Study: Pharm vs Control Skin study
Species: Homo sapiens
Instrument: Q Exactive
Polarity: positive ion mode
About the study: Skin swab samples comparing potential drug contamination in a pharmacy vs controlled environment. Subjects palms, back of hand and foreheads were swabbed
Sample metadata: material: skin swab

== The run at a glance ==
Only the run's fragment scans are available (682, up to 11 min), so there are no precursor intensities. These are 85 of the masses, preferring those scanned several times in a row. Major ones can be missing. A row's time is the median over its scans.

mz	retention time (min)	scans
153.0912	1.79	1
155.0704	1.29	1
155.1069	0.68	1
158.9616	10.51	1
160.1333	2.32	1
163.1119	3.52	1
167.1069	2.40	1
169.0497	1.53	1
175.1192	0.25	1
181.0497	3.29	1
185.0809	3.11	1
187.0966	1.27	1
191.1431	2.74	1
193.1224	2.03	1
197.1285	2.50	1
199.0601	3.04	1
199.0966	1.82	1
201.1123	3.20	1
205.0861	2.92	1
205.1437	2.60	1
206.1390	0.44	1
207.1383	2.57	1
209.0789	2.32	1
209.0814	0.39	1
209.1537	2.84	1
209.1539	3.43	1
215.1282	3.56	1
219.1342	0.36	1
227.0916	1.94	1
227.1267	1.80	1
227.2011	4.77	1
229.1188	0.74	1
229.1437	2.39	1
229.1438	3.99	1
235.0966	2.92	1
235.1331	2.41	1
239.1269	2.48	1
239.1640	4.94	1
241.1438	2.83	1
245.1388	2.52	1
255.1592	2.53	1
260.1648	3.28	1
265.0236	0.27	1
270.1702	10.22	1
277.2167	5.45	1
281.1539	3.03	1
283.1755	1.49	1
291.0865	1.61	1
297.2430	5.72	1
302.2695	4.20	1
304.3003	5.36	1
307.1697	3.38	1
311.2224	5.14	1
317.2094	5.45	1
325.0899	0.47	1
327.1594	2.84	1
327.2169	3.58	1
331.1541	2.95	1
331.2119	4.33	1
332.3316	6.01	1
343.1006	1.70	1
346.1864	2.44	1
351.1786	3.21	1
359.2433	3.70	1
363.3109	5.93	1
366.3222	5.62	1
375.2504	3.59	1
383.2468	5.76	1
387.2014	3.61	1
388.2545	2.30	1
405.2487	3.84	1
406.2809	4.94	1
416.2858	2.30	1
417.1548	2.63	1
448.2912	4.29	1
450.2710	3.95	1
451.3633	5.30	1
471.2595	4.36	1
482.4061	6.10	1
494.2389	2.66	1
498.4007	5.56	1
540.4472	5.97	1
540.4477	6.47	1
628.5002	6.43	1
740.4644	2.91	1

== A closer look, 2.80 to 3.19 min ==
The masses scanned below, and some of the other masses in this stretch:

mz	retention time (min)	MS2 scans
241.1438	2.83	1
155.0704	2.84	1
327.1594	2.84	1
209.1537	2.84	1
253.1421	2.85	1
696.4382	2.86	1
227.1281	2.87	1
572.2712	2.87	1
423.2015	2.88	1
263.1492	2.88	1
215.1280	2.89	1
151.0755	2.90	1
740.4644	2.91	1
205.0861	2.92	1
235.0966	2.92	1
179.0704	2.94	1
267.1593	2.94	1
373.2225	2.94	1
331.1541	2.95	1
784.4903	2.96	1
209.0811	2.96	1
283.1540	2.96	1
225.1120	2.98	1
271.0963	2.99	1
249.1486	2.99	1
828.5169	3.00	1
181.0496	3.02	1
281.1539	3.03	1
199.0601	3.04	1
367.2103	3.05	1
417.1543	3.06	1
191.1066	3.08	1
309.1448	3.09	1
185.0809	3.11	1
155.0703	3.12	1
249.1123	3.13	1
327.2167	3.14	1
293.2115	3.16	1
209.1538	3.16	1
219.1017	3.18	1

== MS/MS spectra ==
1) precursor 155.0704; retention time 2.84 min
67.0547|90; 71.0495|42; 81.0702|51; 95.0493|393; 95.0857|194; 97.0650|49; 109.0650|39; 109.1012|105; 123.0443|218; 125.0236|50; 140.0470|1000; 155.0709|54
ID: Ion C8H11O3+, likely [M+H]+ of C8H10O3; structure open.
Structure candidates for C8H10O3 [M+H]+, most likely first:
Syringol, COc1cccc(OC)c1O 0.27
2,5-Dimethoxyphenol, COc1ccc(OC)c(O)c1 0.11
2,4-Dimethoxyphenol, COc1ccc(O)c(OC)c1 0.04
none of these 0.58

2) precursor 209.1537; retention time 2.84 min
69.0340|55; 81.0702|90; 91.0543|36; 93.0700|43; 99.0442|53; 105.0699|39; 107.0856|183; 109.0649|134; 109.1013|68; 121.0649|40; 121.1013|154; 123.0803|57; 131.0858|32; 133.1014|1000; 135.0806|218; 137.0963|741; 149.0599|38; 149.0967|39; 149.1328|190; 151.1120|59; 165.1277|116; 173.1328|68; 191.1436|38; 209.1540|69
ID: Ion formula C13H21O2+; adduct and structure open.

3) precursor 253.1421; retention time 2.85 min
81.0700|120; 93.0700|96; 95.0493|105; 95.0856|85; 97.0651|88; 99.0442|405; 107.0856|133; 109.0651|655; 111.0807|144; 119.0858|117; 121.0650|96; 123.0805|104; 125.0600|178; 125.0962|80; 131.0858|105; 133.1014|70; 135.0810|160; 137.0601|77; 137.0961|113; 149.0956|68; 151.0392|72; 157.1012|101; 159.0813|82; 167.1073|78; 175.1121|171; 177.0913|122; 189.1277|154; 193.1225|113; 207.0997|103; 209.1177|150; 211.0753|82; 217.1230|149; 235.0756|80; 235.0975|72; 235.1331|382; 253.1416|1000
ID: Best ion formula, uncertain: C12H22NaO4+. This spectrum alone may not be enough to confirm it.

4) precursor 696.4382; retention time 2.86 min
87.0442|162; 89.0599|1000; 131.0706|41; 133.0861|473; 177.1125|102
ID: Likely HO-PEG15-OH, OCCOCCOCCOCCOCCOCCOCCOCCOCCOCCOCCOCCOCCOCCOCCO (C30H62O16, [M+NH4]+). Likely class: Organooxygen compounds.
Structure candidates for C30H62O16 [M+NH4]+, most likely first:
HO-PEG15-OH, OCCOCCOCCOCCOCCOCCOCCOCCOCCOCCOCCOCCOCCOCCOCCO 0.89
none of these 0.11

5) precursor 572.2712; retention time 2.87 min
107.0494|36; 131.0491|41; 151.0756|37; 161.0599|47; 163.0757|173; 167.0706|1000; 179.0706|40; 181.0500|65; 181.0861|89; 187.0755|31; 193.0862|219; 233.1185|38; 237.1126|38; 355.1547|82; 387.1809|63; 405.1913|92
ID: [M+NH4]+ of C27H38O12; a weak lead is Ssioriside, COc1cc(CC(CO)C(COC2OCC(O)C(O)C2O)Cc2cc(OC)c(O)c(OC)c2)cc(OC)c1O or something close to it. Likely class: Lignan glycosides.

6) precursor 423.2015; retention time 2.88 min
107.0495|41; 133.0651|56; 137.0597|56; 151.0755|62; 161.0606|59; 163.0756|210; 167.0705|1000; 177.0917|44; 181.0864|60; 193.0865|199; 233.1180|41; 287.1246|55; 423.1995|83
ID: [M+H]+ of C22H30O8; best candidate, uncertain: 5,5'-Dimethoxysecoisolariciresinol, COc1cc(CC(CO)C(CO)Cc2cc(OC)c(O)c(OC)c2)cc(OC)c1O. Likely class: Dibenzylbutane lignans.
Structure candidates for C22H30O8 [M+H]+, most likely first:
5,5'-Dimethoxysecoisolariciresinol, COc1cc(CC(CO)C(CO)Cc2cc(OC)c(O)c(OC)c2)cc(OC)c1O 0.54
COc1cc(CC(O)C(O)CC(O)CCc2cc(OC)c(O)c(OC)c2)ccc1O 0.04
none of these 0.42

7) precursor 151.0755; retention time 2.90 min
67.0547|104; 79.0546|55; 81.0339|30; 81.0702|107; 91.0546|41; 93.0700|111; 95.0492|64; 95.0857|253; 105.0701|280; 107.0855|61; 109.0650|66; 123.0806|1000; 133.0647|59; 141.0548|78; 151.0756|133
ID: Ion formula C9H11O2+; adduct and structure open. May be an in-source fragment.

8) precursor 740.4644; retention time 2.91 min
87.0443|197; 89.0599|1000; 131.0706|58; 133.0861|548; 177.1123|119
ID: Likely HO-PEG16-OH, OCCOCCOCCOCCOCCOCCOCCOCCOCCOCCOCCOCCOCCOCCOCCOCCO (C32H66O17, [M+NH4]+). Likely class: Organooxygen compounds.
Structure candidates for C32H66O17 [M+NH4]+, most likely first:
HO-PEG16-OH, OCCOCCOCCOCCOCCOCCOCCOCCOCCOCCOCCOCCOCCOCCOCCOCCO 0.84
none of these 0.16

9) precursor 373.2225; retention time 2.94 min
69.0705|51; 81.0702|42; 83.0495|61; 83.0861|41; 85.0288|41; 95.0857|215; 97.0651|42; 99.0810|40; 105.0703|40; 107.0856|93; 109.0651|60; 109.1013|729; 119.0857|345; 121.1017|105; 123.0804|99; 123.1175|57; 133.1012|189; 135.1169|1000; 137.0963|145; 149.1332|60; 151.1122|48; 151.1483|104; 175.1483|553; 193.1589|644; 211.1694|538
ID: Ion C19H33O7+, likely [M+H]+ of C19H32O7; structure open. Likely class: Fatty Acyls.
Structure candidates for C19H32O7 [M+H]+, most likely first:
CC1=CC(=O)CC(C)(C)C1CCC(C)OC1OC(CO)C(O)C(O)C1O 0.12
none of these 0.88

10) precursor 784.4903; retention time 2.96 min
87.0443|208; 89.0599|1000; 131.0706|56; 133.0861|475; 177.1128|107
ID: Likely HO-PEG17-OH, OCCOCCOCCOCCOCCOCCOCCOCCOCCOCCOCCOCCOCCOCCOCCOCCOCCO (C34H70O18, [M+NH4]+). Likely class: Organooxygen compounds.
Structure candidates for C34H70O18 [M+NH4]+, most likely first:
HO-PEG17-OH, OCCOCCOCCOCCOCCOCCOCCOCCOCCOCCOCCOCCOCCOCCOCCOCCOCCO 0.87
none of these 0.13

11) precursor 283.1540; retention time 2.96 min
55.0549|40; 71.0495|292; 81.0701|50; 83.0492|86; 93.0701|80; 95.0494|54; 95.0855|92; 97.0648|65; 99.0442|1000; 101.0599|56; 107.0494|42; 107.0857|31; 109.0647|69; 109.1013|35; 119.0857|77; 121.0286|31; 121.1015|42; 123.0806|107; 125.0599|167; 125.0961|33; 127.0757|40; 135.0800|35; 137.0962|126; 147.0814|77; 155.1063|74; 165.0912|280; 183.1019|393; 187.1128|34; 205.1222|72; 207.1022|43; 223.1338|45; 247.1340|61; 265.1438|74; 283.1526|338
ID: Ion formula C15H23O5+; adduct and structure open.
Structure candidates for C15H22O5 [M+H]+, most likely first:
2,5,8,11,14-Pentadecanepentone, CC(=O)CCC(=O)CCC(=O)CCC(=O)CCC(C)=O 0.13
4,4-bis(2-oxopropyl)nonane-2,5,8-trione, CC(=O)CCC(=O)C(CC(C)=O)(CC(C)=O)CC(C)=O 0.07
none of these 0.80

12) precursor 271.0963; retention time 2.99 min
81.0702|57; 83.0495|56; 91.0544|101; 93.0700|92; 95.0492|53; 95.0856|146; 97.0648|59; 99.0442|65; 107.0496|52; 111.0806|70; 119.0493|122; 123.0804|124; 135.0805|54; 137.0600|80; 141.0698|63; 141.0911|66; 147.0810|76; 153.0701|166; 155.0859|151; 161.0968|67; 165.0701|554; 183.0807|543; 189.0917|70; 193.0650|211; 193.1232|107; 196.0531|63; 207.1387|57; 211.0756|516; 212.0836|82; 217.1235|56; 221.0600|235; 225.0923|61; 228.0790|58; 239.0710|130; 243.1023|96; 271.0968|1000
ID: Ion C16H15O4+, likely [M+H]+ of C16H14O4; structure open. Likely class: Stilbenes.
Structure candidates for C16H14O4 [M+H]+, most likely first:
COc1cc(C=Cc2ccc(O)c(C=O)c2)ccc1O 0.12
COc1cc(C=Cc2ccc(O)cc2)cc(C=O)c1O (in silico) 0.05
none of these 0.83

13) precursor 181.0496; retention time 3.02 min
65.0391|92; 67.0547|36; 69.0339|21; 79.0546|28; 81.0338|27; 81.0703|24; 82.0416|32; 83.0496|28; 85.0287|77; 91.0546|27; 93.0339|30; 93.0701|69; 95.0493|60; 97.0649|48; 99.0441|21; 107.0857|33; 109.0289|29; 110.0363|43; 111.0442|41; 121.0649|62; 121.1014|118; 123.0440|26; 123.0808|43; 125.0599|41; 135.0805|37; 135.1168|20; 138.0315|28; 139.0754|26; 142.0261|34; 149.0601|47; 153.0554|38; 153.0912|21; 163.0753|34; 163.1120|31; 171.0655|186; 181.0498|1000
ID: [M+H-H2O]+ of C9H10O5; best candidate, uncertain: Syringic acid, COc1cc(C(=O)O)cc(OC)c1O.
Structure candidates for C9H10O5 [M+H-H2O]+, most likely first:
Syringic acid, COc1cc(C(=O)O)cc(OC)c1O 0.55
3-Hydroxy-4,5-dimethoxybenzoic acid, COc1cc(C(=O)O)cc(O)c1OC 0.05
none of these 0.40

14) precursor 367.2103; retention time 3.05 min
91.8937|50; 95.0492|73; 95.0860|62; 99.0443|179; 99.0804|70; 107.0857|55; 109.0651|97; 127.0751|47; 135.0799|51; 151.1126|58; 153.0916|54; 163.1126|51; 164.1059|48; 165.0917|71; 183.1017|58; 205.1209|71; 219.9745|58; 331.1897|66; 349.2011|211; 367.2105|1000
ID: Best ion formula, uncertain: C18H32NaO6+. This scan alone may not settle the call.

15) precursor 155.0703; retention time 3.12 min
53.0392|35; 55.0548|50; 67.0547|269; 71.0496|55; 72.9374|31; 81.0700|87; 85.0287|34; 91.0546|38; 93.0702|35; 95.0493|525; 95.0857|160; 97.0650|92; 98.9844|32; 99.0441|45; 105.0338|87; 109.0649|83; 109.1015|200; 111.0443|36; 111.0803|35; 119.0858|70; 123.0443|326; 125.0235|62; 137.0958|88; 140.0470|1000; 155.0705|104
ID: Ion formula C8H11O3+; adduct and structure open.

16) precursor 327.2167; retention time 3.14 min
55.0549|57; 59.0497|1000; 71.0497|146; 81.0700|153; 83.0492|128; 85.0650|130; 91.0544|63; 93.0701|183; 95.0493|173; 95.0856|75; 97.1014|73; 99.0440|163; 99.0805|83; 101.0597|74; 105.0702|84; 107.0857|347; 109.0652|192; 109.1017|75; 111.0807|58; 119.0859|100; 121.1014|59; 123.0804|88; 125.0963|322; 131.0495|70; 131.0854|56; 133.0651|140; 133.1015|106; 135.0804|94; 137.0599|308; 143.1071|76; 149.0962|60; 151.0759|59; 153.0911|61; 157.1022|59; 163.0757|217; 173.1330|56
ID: Ion C18H31O5+, likely [M+H]+ of C18H30O5; structure open.

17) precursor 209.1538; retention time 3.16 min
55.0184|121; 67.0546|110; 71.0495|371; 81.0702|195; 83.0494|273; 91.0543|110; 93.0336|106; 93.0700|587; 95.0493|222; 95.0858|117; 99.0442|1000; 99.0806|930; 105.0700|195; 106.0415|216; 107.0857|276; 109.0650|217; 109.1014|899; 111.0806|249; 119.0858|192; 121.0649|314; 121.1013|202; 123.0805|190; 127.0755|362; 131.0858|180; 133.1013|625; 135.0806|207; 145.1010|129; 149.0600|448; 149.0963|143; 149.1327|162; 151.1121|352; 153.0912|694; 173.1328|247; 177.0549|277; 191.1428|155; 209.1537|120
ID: Ion formula C13H21O2+; adduct and structure open.

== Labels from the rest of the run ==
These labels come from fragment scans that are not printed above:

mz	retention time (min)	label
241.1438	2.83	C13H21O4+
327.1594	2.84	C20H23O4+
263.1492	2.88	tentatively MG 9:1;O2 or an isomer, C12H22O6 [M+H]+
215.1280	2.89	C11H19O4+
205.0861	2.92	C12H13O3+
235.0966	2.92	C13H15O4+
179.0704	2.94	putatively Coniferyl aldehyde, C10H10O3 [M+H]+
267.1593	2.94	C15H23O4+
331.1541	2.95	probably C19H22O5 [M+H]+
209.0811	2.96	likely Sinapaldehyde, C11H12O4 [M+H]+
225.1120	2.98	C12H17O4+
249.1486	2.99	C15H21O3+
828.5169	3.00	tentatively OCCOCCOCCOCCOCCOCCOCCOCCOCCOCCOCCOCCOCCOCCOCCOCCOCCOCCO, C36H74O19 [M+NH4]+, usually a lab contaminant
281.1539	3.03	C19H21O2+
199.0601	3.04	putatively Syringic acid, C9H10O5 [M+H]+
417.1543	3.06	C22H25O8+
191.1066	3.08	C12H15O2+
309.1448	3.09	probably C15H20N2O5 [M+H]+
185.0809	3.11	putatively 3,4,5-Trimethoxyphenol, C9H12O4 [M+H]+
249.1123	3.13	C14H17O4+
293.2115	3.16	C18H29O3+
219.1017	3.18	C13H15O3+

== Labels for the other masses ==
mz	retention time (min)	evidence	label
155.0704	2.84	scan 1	probably C8H10O3 [M+H]+
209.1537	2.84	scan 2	C13H21O2+
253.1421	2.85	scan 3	tentatively C12H22NaO4+
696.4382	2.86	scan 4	likely HO-PEG15-OH, C30H62O16 [M+NH4]+, usually a lab contaminant
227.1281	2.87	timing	probably [M+H-2H2O]+ of the molecule that gives 263.1492 (tentatively MG 9:1;O2 or an isomer)
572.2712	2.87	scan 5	tentatively Ssioriside or an isomer, C27H38O12 [M+NH4]+
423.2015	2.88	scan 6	tentatively 5,5'-Dimethoxysecoisolariciresinol, C22H30O8 [M+H]+
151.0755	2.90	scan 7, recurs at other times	C9H11O2+ (perhaps background, or a peak's tail)
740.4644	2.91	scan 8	likely HO-PEG16-OH, C32H66O17 [M+NH4]+, usually a lab contaminant
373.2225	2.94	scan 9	probably C19H32O7 [M+H]+
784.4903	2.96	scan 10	likely HO-PEG17-OH, C34H70O18 [M+NH4]+, usually a lab contaminant
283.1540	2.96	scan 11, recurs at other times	C15H23O5+ (perhaps background, or a peak's tail)
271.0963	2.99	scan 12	probably C16H14O4 [M+H]+
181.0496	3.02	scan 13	tentatively Syringic acid, C9H10O5 [M+H-H2O]+
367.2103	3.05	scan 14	tentatively C18H32NaO6+
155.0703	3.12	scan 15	C8H11O3+
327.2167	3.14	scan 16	probably C18H30O5 [M+H]+
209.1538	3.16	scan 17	C13H21O2+

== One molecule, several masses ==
- At 2.88 min, 2 masses probably come from one molecule, tentatively MG 9:1;O2 or an isomer (C12H22O6): 263.1492 [M+H]+ and 227.1281 [M+H-2H2O]+.